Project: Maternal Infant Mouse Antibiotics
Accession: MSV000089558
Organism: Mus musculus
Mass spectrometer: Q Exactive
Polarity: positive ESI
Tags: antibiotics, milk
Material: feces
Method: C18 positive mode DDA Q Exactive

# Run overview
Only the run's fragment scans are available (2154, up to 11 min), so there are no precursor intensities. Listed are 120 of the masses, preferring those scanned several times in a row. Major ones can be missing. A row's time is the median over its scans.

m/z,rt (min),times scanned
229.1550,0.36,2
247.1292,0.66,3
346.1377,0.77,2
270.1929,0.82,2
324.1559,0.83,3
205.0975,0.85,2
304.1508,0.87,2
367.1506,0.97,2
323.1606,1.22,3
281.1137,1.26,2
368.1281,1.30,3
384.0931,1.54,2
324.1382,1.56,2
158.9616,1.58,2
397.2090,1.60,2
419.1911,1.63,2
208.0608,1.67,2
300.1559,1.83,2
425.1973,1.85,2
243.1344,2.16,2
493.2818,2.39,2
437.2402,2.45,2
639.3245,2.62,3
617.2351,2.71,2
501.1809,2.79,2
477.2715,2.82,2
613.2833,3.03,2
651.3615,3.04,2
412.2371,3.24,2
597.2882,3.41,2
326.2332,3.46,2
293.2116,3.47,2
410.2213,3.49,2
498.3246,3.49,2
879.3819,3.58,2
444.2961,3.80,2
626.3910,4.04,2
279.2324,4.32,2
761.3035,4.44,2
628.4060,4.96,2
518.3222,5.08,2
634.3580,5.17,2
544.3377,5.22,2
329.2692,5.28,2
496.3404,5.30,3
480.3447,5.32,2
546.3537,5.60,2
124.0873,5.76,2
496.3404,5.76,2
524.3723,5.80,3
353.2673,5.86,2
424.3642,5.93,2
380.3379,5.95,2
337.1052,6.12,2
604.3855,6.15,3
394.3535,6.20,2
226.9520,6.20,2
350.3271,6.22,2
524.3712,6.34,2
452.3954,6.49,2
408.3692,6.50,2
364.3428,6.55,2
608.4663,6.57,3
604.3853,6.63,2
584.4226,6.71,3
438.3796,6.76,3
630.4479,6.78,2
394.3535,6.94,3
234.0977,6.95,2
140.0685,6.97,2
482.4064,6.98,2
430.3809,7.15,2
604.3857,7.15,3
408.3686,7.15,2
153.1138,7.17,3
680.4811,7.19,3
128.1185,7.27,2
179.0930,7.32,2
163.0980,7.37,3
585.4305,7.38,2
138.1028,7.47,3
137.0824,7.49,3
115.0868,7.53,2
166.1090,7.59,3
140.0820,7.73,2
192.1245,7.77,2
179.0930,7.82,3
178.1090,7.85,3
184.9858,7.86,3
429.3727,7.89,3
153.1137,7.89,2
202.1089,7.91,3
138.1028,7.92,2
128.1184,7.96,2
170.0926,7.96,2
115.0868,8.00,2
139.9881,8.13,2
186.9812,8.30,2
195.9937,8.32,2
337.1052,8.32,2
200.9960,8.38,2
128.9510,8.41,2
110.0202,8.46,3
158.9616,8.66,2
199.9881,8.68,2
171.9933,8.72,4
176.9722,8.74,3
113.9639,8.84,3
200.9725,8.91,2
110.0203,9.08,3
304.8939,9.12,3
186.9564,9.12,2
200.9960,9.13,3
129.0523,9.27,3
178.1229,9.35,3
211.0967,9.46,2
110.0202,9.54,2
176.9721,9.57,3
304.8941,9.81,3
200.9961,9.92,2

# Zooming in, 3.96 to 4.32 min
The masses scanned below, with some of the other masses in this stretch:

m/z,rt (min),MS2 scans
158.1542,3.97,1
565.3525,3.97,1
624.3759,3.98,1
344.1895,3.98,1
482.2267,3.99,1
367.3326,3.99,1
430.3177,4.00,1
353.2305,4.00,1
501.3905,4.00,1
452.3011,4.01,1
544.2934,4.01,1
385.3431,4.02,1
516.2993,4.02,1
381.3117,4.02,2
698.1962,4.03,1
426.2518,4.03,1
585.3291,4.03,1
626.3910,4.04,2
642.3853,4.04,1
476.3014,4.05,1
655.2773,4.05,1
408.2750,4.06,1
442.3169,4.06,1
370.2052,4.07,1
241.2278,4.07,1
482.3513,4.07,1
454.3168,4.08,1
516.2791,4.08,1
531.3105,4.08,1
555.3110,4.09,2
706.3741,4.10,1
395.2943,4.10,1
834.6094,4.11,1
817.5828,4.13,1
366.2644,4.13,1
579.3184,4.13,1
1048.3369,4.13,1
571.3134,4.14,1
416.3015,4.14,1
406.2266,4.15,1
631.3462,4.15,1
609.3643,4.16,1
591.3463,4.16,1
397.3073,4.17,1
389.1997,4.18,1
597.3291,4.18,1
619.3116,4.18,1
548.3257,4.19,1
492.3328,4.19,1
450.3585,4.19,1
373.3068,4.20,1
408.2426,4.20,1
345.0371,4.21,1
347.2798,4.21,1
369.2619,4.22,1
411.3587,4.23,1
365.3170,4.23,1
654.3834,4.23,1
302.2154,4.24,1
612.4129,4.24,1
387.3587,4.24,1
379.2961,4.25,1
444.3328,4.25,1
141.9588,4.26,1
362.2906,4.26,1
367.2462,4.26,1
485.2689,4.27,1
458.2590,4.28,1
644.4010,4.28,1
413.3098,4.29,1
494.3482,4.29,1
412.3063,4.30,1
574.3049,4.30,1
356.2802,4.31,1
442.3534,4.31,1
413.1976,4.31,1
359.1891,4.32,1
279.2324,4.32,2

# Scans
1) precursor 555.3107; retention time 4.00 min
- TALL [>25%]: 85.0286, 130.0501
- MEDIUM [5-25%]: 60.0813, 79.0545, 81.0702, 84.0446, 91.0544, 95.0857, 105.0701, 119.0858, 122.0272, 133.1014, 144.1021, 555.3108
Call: Candidate ion formulas, none certain: C28H47N2O7S+ 0.68. If C28H47N2O7S+: fragment formulas: 144.1021 C7H14NO2+, 133.1014 C10H13+, 130.0501 C5H8NO3+, 122.0272 C3H8NO2S+, 119.0858 C9H11+, 105.0701 C8H9+, 95.0857 C7H11+, 91.0544 C7H7+, 85.0286 C4H5O2+, 84.0446 C4H6NO+, 81.0702 C6H9+, 79.0545 C6H7+, 60.0813 C3H10N+.

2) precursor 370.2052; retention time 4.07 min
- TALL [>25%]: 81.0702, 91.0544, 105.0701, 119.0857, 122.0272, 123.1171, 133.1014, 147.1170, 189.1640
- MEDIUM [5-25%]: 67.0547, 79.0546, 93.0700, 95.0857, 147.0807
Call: C19H32NO4S+; most likely C19H31NO4S as [M+H]+. No structure assigned.
Chance of each structure for C19H31NO4S [M+H]+:
  CCCCCCCC=CC=CC=CC(CC(=O)O)SCC(N)C(=O)O (in silico), p=14%
  not listed, p=86%
Assigned peaks:
  67.0547 = C5H7+
  79.0546 = C6H7+
  81.0702 = C6H9+
  91.0544 = C7H7+
  93.0700 = C7H9+
  95.0857 = C7H11+
  105.0701 = C8H9+
  119.0857 = C9H11+
  122.0272 = C3H8NO2S+
  123.1171 = C9H15+
  133.1014 = C10H13+
  147.0807 = C10H11O+
  147.1170 = C11H15+
  189.1640 = C14H21+

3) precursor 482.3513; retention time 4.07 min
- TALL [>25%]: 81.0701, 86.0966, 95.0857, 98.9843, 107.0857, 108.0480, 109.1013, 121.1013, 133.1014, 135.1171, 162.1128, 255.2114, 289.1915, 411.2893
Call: By mass alone: 162.1128 C7H16NO3+, 135.1171 C10H15+, 133.1014 C10H13+, 121.1013 C9H13+, 109.1013 C8H13+, 107.0857 C8H11+, 95.0857 C7H11+, 86.0966 C5H12N+, 81.0701 C6H9+. Commonly read as 86.0966 (leucine or isoleucine immonium), though other structures fit.

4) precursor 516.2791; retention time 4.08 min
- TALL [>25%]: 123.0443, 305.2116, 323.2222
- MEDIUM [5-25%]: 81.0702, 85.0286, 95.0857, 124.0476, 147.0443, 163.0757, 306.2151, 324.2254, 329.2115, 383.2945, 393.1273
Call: C25H42NO10+; most likely C25H38O10 as [M+NH4]+. No structure assigned. A better scan would help confirm this.
Assigned peaks:
  81.0702 = C6H9+
  85.0286 = C4H5O2+
  95.0857 = C7H11+
  123.0443 = C7H7O2+
  147.0443 = C9H7O2+
  163.0757 = C10H11O2+
  305.2116 = C19H29O3+
  323.2222 = C19H31O4+

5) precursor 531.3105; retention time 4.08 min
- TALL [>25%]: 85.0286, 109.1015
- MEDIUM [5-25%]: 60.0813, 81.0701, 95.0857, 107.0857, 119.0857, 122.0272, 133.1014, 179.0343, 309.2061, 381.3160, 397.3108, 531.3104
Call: Best ion formula, uncertain: C26H47N2O7S+. Another ion of the same compound would help confirm this.
Assigned peaks:
  60.0813 = C3H10N+
  81.0701 = C6H9+
  85.0286 = C4H5O2+
  95.0857 = C7H11+
  107.0857 = C8H11+
  109.1015 = C8H13+
  119.0857 = C9H11+
  122.0272 = C3H8NO2S+
  133.1014 = C10H13+
  179.0343 = C9H7O4+
  309.2061 = C18H29O4+
  531.3104 = C26H47N2O7S+ (precursor)

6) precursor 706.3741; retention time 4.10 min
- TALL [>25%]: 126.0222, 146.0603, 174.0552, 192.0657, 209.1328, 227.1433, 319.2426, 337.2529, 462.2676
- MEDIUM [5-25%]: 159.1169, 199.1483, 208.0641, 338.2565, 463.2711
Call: Best ion formula, uncertain: C36H56N3O9S+.
Assigned peaks:
  126.0222 = C2H8NO3S+
  146.0603 = C9H8NO+
  159.1169 = C12H15+
  174.0552 = C10H8NO2+
  192.0657 = C10H10NO3+
  199.1483 = C15H19+
  208.0641 = C7H14NO4S+
  227.1433 = C16H19O+
  462.2676 = C26H40NO4S+

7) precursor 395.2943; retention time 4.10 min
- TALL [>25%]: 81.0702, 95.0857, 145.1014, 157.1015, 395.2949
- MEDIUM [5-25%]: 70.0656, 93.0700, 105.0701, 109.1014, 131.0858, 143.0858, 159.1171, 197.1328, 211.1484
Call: By mass alone: 159.1171 C12H15+, 157.1015 C12H13+, 145.1014 C11H13+, 143.0858 C11H11+, 131.0858 C10H11+, 109.1014 C8H13+, 105.0701 C8H9+, 95.0857 C7H11+, 93.0700 C7H9+, 81.0702 C6H9+, 70.0656 C4H8N+. Commonly read as 70.0656 (proline immonium), though other structures fit.

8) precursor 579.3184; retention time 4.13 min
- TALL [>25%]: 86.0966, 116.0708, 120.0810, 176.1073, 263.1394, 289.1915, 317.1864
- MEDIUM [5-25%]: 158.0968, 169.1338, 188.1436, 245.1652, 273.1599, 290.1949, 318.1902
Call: C32H43N4O6+; most likely C32H42N4O6 as [M+H]+. No structure assigned.
Assigned peaks:
  86.0966 = C5H12N+
  116.0708 = C5H10NO2+
  120.0810 = C8H10N+
  158.0968 = C11H12N+
  169.1338 = C9H17N2O+
  176.1073 = C11H14NO+
  188.1436 = C13H18N+
  245.1652 = C15H21N2O+
  263.1394 = C14H19N2O3+
  273.1599 = C16H21N2O2+
  289.1915 = C17H25N2O2+
  317.1864 = C18H25N2O3+

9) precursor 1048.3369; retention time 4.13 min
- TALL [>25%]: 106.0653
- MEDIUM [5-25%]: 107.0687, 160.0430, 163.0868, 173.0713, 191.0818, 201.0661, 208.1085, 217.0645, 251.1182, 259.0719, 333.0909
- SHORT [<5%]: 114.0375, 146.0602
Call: [M+H]+ of C48H57N9O12S3; a weak lead is CC1(C)SC(C(NC(=O)C(N)c2ccccc2)C(=O)NC(C(=O)NC(C(=O)NC(C(=O)NC2C(=O)N3C2SC(C)(C)C3C(=O)O)c2ccccc2)C2NC(C(=O)O)C(C)(C)S2)c2ccccc2)NC1C(=O)O or something close to it.
Assigned peaks:
  106.0653 = C7H8N+
  146.0602 = C9H8NO+
  160.0430 = C6H10NO2S+
  163.0868 = C9H11N2O+
  173.0713 = C10H9N2O+

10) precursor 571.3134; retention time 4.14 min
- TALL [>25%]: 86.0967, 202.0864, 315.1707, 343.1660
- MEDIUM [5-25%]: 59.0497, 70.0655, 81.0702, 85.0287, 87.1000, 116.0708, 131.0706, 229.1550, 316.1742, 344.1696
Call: By mass alone: 131.0706 C6H11O3+, 116.0708 C5H10NO2+, 86.0967 C5H12N+, 85.0287 C4H5O2+, 81.0702 C6H9+, 70.0655 C4H8N+, 59.0497 C3H7O+. Commonly read as 86.0967 (leucine or isoleucine immonium), though other structures fit. Candidate ion formulas, none certain: C30H43N4O7+ 0.25.

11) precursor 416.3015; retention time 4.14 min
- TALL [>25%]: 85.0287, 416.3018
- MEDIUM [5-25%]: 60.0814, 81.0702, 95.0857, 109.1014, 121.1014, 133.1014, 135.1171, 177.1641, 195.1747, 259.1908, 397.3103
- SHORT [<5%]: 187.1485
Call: CAR 15:1;O2, C22H41NO6, [M+H]+; acylcarnitine by its class-specific fragments. Only the carbons, unsaturation and extra oxygens of the chain are known.
Assigned peaks:
  60.0814 = C3H10N+
  81.0702 = C6H9+
  85.0287 = C4H5O2+
  95.0857 = C7H11+
  109.1014 = C8H13+
  121.1014 = C9H13+
  133.1014 = C10H13+
  135.1171 = C10H15+
  177.1641 = C13H21+
  187.1485 = C14H19+
  195.1747 = C13H23O+
  259.1908 = C14H27O4+
  416.3018 = C22H42NO6+ (precursor)

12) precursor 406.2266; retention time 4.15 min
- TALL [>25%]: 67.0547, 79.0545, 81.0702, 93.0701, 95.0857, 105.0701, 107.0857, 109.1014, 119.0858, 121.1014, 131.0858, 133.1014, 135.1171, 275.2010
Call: Candidate ion formulas, none certain: C19H36NO6S+ 0.53. If C19H36NO6S+: fragments: 275.2010 C18H27O2+, 135.1171 C10H15+, 133.1014 C10H13+, 131.0858 C10H11+, 121.1014 C9H13+, 119.0858 C9H11+, 109.1014 C8H13+, 107.0857 C8H11+, 105.0701 C8H9+, 95.0857 C7H11+, 93.0701 C7H9+, 81.0702 C6H9+, 79.0545 C6H7+, 67.0547 C5H7+.

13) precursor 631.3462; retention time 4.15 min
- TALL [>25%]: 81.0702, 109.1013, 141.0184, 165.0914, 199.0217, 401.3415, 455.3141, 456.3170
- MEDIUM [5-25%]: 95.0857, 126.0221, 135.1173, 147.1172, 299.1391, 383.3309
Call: C33H52NaO10+; most likely C33H52O10 as [M+Na]+. No structure assigned.
Assigned peaks:
  81.0702 = C6H9+
  95.0857 = C7H11+
  109.1013 = C8H13+
  135.1173 = C10H15+
  141.0184 = C6H5O4+
  147.1172 = C11H15+
  165.0914 = C10H13O2+
  199.0217 = C6H8NaO6+
  383.3309 = C27H43O+
  401.3415 = C27H45O2+
  455.3141 = C27H44NaO4+

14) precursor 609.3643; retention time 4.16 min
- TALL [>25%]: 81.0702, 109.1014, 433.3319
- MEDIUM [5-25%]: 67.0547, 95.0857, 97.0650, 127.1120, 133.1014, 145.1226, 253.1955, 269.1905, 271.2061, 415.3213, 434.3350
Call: Comes out with scan 13, and together they fit one molecule, C33H52O10, as [M+Na]+ there and [M+H]+ here. That would make the ion C33H53O10+.
Assigned peaks:
  67.0547 = C5H7+
  81.0702 = C6H9+
  95.0857 = C7H11+
  97.0650 = C6H9O+
  109.1014 = C8H13+
  127.1120 = C8H15O+
  133.1014 = C10H13+
  145.1226 = C8H17O2+
  253.1955 = C19H25+
  269.1905 = C19H25O+
  271.2061 = C19H27O+
  415.3213 = C27H43O3+
  433.3319 = C27H45O4+

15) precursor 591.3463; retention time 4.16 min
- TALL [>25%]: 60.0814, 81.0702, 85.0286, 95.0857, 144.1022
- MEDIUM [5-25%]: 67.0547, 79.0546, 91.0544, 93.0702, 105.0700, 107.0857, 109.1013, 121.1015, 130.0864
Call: By mass alone: 144.1022 C7H14NO2+, 130.0864 C6H12NO2+, 121.1015 C9H13+, 109.1013 C8H13+, 107.0857 C8H11+, 105.0700 C8H9+, 95.0857 C7H11+, 93.0702 C7H9+, 91.0544 C7H7+, 85.0286 C4H5O2+, 81.0702 C6H9+, 79.0546 C6H7+, 67.0547 C5H7+, 60.0814 C3H10N+. Commonly read as 91.0544 (benzyl or tropylium), 85.0286 (the acylcarnitine marker), though other structures fit. Candidate ion formulas, none certain: C32H51N2O6S+ 0.11.

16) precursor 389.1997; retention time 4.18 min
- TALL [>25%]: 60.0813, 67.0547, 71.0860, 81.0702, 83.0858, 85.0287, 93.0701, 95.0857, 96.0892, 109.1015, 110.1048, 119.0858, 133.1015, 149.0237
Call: By mass alone: 133.1015 C10H13+, 119.0858 C9H11+, 109.1015 C8H13+, 95.0857 C7H11+, 93.0701 C7H9+, 85.0287 C4H5O2+, 83.0858 C6H11+, 81.0702 C6H9+, 71.0860 C5H11+, 67.0547 C5H7+, 60.0813 C3H10N+. Commonly read as 85.0287 (the acylcarnitine marker), though other structures fit. Candidate ion formulas, none certain: C22H30ClN2O2+ 0.48.

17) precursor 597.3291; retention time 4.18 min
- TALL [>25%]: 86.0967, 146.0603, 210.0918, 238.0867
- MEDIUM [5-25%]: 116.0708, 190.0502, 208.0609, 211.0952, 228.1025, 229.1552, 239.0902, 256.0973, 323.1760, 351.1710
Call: Best ion formula, uncertain: C32H45N4O7+. Another ion of the same compound would help confirm this.
Assigned peaks:
  86.0967 = C5H12N+
  116.0708 = C5H10NO2+
  146.0603 = C9H8NO+
  190.0502 = C10H8NO3+
  208.0609 = C10H10NO4+
  210.0918 = C14H12NO+
  228.1025 = C14H14NO2+
  229.1552 = C11H21N2O3+
  238.0867 = C15H12NO2+
  256.0973 = C15H14NO3+
  323.1760 = C20H23N2O2+
  351.1710 = C21H23N2O3+

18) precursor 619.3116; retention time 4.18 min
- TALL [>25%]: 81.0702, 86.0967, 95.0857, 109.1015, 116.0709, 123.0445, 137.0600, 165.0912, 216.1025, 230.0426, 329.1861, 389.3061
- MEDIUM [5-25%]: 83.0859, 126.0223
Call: By mass alone: 137.0600 C8H9O2+, 123.0445 C7H7O2+, 116.0709 C5H10NO2+, 109.1015 C8H13+, 95.0857 C7H11+, 86.0967 C5H12N+, 83.0859 C6H11+, 81.0702 C6H9+. Commonly read as 86.0967 (leucine or isoleucine immonium), though other structures fit.

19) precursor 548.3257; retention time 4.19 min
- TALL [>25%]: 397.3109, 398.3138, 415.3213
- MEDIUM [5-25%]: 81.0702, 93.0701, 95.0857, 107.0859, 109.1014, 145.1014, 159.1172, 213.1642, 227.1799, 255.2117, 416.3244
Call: C27H50NO8S+; most likely C27H46O8S as [M+NH4]+. No structure assigned.

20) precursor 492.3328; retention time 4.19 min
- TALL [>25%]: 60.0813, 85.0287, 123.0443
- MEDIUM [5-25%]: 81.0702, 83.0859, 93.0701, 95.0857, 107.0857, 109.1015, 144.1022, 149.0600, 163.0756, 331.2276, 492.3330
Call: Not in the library, but it fragments like CAR 20:4 offset by +43.9898 = +CO2. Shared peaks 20, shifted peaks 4. Likely C28H45NO6, observed as [M+H]+. The formula is firmer than the structure.
Assigned peaks:
  60.0813 = C3H10N+
  81.0702 = C6H9+
  83.0859 = C6H11+
  85.0287 = C4H5O2+
  93.0701 = C7H9+
  95.0857 = C7H11+
  107.0857 = C8H11+
  109.1015 = C8H13+
  123.0443 = C7H7O2+
  144.1022 = C7H14NO2+
  149.0600 = C9H9O2+
  163.0756 = C10H11O2+
  492.3330 = C28H46NO6+ (precursor)

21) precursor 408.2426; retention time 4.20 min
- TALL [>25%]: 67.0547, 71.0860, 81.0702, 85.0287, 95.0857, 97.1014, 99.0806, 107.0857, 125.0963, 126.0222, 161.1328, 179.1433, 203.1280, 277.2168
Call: Best ion formula, uncertain: C19H38NO6S+. A better scan would help confirm this.
Assigned peaks:
  67.0547 = C5H7+
  71.0860 = C5H11+
  81.0702 = C6H9+
  85.0287 = C4H5O2+
  95.0857 = C7H11+
  97.1014 = C7H13+
  99.0806 = C6H11O+
  107.0857 = C8H11+
  125.0963 = C8H13O+
  161.1328 = C12H17+
  179.1433 = C12H19O+
  203.1280 = C10H19O4+
  277.2168 = C18H29O2+

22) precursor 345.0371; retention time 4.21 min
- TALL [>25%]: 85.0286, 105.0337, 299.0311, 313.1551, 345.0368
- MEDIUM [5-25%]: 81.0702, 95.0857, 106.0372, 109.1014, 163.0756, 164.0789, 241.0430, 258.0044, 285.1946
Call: C16H13N2O3S2+; most likely C16H12N2O3S2 as [M+H]+. No structure assigned. A better scan would help confirm this.
Assigned peaks:
  85.0286 = C4H5O2+
  105.0337 = C7H5O+
  241.0430 = C13H9N2OS+
  258.0044 = C13H8NOS2+ (C3H5NO2 lost)
  299.0311 = C15H11N2OS2+ (CH2O2 lost)
  345.0368 = C16H13N2O3S2+ (precursor)

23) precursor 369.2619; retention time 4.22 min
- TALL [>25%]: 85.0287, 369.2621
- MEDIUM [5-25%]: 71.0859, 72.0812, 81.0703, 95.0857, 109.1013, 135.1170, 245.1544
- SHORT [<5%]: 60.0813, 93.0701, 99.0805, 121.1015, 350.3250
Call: Best ion formula, uncertain: C19H38NaO5+. A better scan would help confirm this.
Assigned peaks:
  71.0859 = C5H11+
  81.0703 = C6H9+
  85.0287 = C4H5O2+
  93.0701 = C7H9+
  95.0857 = C7H11+
  99.0805 = C6H11O+
  109.1013 = C8H13+
  121.1015 = C9H13+
  135.1170 = C10H15+
  369.2621 = C19H38NaO5+ (precursor)

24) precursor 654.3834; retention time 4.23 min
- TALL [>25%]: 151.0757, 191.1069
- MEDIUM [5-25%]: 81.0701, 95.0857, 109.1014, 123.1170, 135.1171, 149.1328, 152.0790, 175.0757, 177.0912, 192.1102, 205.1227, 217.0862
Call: By mass alone: 151.0757 C9H11O2+, 149.1328 C11H17+, 135.1171 C10H15+, 123.1170 C9H15+, 109.1014 C8H13+, 95.0857 C7H11+, 81.0701 C6H9+.

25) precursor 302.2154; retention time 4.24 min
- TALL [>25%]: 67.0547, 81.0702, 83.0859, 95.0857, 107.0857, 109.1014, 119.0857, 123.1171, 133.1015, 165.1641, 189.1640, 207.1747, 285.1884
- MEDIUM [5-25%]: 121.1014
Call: Best ion formula, uncertain: C16H32NO2S+.
Assigned peaks:
  67.0547 = C5H7+
  81.0702 = C6H9+
  83.0859 = C6H11+
  95.0857 = C7H11+
  107.0857 = C8H11+
  109.1014 = C8H13+
  119.0857 = C9H11+
  121.1014 = C9H13+
  123.1171 = C9H15+
  133.1015 = C10H13+
  165.1641 = C12H21+
  189.1640 = C14H21+
  207.1747 = C14H23O+
  285.1884 = C16H29O2S+ (NH3 lost)

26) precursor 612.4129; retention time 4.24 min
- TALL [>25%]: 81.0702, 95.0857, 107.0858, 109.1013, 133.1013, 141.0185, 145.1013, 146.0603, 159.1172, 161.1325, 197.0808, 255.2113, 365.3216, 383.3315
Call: By mass alone: 161.1325 C12H17+, 159.1172 C12H15+, 145.1013 C11H13+, 141.0185 C6H5O4+, 133.1013 C10H13+, 109.1013 C8H13+, 107.0858 C8H11+, 95.0857 C7H11+, 81.0702 C6H9+.

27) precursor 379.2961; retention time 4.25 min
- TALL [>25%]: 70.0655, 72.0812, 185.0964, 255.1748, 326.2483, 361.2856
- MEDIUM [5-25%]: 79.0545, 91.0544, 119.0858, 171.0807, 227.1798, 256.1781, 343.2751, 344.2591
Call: C22H39N2O3+; most likely C22H38N2O3 as [M+H]+. No structure assigned.
Assigned peaks:
  70.0655 = C4H8N+
  72.0812 = C4H10N+
  79.0545 = C6H7+
  91.0544 = C7H7+
  119.0858 = C9H11+
  171.0807 = C12H11O+
  185.0964 = C13H13O+
  326.2483 = C22H32NO+ (2 H2O + NH3 lost)
  343.2751 = C22H35N2O+ (2 H2O lost)
  344.2591 = C22H34NO2+ (H2O + NH3 lost)
  361.2856 = C22H37N2O2+ (H2O lost)

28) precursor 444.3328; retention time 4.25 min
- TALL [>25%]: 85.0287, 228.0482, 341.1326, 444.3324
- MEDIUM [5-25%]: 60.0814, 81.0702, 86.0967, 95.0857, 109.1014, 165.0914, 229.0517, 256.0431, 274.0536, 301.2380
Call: acylcarnitine; CAR 17:1;O2; C24H45NO6; [M+H]+.
Assigned peaks:
  60.0814 = C3H10N+
  81.0702 = C6H9+
  85.0287 = C4H5O2+
  86.0967 = C5H12N+
  95.0857 = C7H11+
  109.1014 = C8H13+
  165.0914 = C10H13O2+
  301.2380 = C17H33O4+
  444.3324 = C24H46NO6+ (precursor)

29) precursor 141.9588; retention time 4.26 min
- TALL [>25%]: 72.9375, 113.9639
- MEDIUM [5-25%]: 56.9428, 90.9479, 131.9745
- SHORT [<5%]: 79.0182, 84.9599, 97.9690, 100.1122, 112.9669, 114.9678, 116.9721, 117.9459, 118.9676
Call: Likely inorganic or metal-containing ion.

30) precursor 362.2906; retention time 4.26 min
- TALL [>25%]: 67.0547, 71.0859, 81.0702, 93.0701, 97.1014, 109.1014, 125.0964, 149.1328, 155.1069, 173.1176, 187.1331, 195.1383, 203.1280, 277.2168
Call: C19H40NO5+; most likely C19H36O5 as [M+NH4]+. No structure assigned. Class: Fatty Acyls.
Assigned peaks:
  67.0547 = C5H7+
  71.0859 = C5H11+
  81.0702 = C6H9+
  93.0701 = C7H9+
  97.1014 = C7H13+
  109.1014 = C8H13+
  125.0964 = C8H13O+
  149.1328 = C11H17+
  155.1069 = C9H15O2+
  173.1176 = C9H17O3+
  187.1331 = C10H19O3+
  195.1383 = C12H19O2+
  203.1280 = C10H19O4+
  277.2168 = C18H29O2+

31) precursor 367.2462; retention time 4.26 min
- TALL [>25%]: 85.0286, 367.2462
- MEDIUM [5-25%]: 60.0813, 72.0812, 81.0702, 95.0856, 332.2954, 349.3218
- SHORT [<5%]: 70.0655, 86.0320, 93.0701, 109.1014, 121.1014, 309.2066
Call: Comes out with scan 30, and together they fit one molecule, C19H36O5, as [M+NH4]+ there and [M+Na]+ here. That would make the ion C19H36NaO5+.
Chance of each structure for C19H36O5 [M+Na]+:
  bempedoic acid, CC(C)(CCCCCC(O)CCCCCC(C)(C)C(=O)O)C(=O)O, p=27%
  not listed, p=73%
Assigned peaks:
  81.0702 = C6H9+
  85.0286 = C4H5O2+
  93.0701 = C7H9+
  95.0856 = C7H11+
  109.1014 = C8H13+
  121.1014 = C9H13+
  367.2462 = C19H36NaO5+ (precursor)

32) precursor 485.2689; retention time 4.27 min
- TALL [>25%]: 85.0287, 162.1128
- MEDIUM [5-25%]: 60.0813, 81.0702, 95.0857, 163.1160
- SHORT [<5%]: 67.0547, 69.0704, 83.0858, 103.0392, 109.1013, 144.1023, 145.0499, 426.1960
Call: Candidate ion formulas, none certain: C23H39FN4O4P+ 0.80; C24H41N2O6S+ 0.20. If C23H39FN4O4P+: assigned ions: 95.0857 C7H11+, 81.0702 C6H9+, 60.0813 C3H10N+.

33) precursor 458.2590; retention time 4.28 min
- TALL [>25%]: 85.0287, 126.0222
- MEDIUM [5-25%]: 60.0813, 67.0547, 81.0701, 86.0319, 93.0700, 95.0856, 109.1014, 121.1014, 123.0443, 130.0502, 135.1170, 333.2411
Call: By mass alone: 135.1170 C10H15+, 130.0502 C5H8NO3+, 123.0443 C7H7O2+, 121.1014 C9H13+, 109.1014 C8H13+, 95.0856 C7H11+, 93.0700 C7H9+, 85.0287 C4H5O2+, 81.0701 C6H9+, 67.0547 C5H7+, 60.0813 C3H10N+. Commonly read as 85.0287 (the acylcarnitine marker), though other structures fit. Candidate ion formulas, none certain: C23H40NO6S+ 0.09. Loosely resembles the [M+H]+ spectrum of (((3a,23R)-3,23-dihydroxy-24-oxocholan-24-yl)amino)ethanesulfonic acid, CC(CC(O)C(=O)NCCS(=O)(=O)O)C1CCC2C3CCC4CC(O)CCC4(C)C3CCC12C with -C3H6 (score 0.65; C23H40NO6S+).

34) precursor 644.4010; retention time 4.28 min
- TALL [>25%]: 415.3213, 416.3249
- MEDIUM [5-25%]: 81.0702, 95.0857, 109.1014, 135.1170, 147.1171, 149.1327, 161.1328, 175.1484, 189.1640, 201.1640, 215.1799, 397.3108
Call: C33H58NO11+; most likely C33H54O11 as [M+NH4]+. No structure assigned. Class: Steroids and steroid derivatives.
Assigned peaks:
  81.0702 = C6H9+
  95.0857 = C7H11+
  109.1014 = C8H13+
  135.1170 = C10H15+
  147.1171 = C11H15+
  149.1327 = C11H17+
  161.1328 = C12H17+
  175.1484 = C13H19+
  189.1640 = C14H21+
  201.1640 = C15H21+
  215.1799 = C16H23+
  415.3213 = C27H43O3+

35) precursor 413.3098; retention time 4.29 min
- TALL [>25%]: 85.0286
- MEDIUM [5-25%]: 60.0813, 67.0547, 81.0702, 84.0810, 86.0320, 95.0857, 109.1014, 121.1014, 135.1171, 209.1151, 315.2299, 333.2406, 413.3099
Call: By mass alone: 135.1171 C10H15+, 121.1014 C9H13+, 109.1014 C8H13+, 95.0857 C7H11+, 85.0286 C4H5O2+, 84.0810 C5H10N+, 81.0702 C6H9+, 67.0547 C5H7+, 60.0813 C3H10N+. Commonly read as 85.0286 (the acylcarnitine marker), though other structures fit.

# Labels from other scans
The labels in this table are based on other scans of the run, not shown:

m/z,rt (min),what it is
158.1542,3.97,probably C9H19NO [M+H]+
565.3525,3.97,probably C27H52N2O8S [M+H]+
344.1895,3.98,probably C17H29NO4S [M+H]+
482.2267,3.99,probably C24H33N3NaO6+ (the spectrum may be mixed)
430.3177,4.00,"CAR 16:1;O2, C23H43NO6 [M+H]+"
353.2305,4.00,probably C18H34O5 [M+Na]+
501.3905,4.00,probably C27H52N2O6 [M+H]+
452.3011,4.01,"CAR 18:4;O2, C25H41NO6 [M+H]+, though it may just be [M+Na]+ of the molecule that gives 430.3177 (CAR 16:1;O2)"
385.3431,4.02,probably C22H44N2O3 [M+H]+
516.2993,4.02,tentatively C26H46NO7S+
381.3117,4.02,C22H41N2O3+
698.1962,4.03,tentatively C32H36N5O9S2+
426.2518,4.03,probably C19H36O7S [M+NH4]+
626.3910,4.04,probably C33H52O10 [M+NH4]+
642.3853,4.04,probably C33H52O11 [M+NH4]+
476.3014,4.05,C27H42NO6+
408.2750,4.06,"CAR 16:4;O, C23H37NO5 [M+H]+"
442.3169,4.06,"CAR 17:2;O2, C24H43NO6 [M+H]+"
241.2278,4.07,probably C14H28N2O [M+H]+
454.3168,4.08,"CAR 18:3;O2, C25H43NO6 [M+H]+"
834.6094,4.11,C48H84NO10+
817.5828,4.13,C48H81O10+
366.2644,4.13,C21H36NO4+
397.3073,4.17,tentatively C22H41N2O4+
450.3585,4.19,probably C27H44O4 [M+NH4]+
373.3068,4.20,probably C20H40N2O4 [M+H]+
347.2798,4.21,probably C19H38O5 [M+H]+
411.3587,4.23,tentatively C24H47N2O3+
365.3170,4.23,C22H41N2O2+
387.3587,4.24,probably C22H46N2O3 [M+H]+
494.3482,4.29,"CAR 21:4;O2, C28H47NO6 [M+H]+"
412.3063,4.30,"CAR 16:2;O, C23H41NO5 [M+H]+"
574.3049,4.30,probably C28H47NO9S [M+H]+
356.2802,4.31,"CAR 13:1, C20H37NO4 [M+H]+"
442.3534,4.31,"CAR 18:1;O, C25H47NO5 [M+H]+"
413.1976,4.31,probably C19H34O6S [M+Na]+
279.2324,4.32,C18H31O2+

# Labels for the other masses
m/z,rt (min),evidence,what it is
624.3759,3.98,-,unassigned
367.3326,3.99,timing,probably [M+H-H2O]+ of the molecule that gives 385.3431 (C22H44N2O3)
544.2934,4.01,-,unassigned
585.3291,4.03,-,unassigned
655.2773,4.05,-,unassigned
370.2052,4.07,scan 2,probably C19H31NO4S [M+H]+
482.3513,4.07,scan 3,unassigned
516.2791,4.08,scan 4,probably C25H38O10 [M+NH4]+
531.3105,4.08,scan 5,tentatively C26H47N2O7S+
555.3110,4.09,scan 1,unassigned
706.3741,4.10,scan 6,tentatively C36H56N3O9S+
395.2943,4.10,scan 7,unassigned
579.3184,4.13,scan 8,probably C32H42N4O6 [M+H]+
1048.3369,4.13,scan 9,"tentatively CC1(C)SC(C(NC(=O)C(N)c2ccccc2)C(=O)NC(C(=O)NC(C(=O)NC(C(=O)NC2C(=O)N3C2SC(C)(C)C3C(=O)O)c2ccccc2)C2NC(C(=O)O)C(C)(C)S2)c2ccccc2)NC1C(=O)O or an isomer, C48H57N9O12S3 [M+H]+"
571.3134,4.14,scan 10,unassigned
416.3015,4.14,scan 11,"CAR 15:1;O2, C22H41NO6 [M+H]+"
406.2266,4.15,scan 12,unassigned
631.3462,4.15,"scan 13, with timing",probably [M+Na]+ of the molecule that gives 609.3643 (C33H52O10)
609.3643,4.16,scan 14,probably C33H52O10 [M+H]+
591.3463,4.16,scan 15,unassigned
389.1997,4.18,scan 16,unassigned
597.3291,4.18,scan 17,tentatively C32H45N4O7+
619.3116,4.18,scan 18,unassigned
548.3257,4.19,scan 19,probably C27H46O8S [M+NH4]+
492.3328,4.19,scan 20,probably C28H45NO6 [M+H]+
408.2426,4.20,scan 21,tentatively C19H38NO6S+
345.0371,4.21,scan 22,probably C16H12N2O3S2 [M+H]+
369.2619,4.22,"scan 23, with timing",probably [M+Na]+ of the molecule that gives 347.2798 (C19H38O5)
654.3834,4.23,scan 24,unassigned
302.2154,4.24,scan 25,tentatively C16H32NO2S+
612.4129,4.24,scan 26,unassigned
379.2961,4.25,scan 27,probably C22H38N2O3 [M+H]+
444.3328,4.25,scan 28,"CAR 17:1;O2, C24H45NO6 [M+H]+"
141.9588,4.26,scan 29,probably an inorganic or metal-containing ion
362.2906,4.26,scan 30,probably C19H36O5 [M+NH4]+
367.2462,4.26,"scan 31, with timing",probably [M+Na]+ of the molecule that gives 362.2906 (C19H36O5)
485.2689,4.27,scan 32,unassigned
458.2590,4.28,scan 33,unassigned
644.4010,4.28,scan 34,probably C33H54O11 [M+NH4]+
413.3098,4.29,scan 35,unassigned
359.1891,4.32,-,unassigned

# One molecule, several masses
- At 4.02 min, 2 masses probably come from one molecule, C22H44N2O3: 385.3431 [M+H]+ and 367.3326 [M+H-H2O]+.
- At 4.16 min, 2 masses probably come from one molecule, C33H52O10: 609.3643 [M+H]+ and 631.3462 [M+Na]+.
- At 4.21 min, 2 masses probably come from one molecule, C19H38O5: 347.2798 [M+H]+ and 369.2619 [M+Na]+.
- At 4.26 min, 2 masses probably come from one molecule, C19H36O5: 362.2906 [M+NH4]+ and 367.2462 [M+Na]+.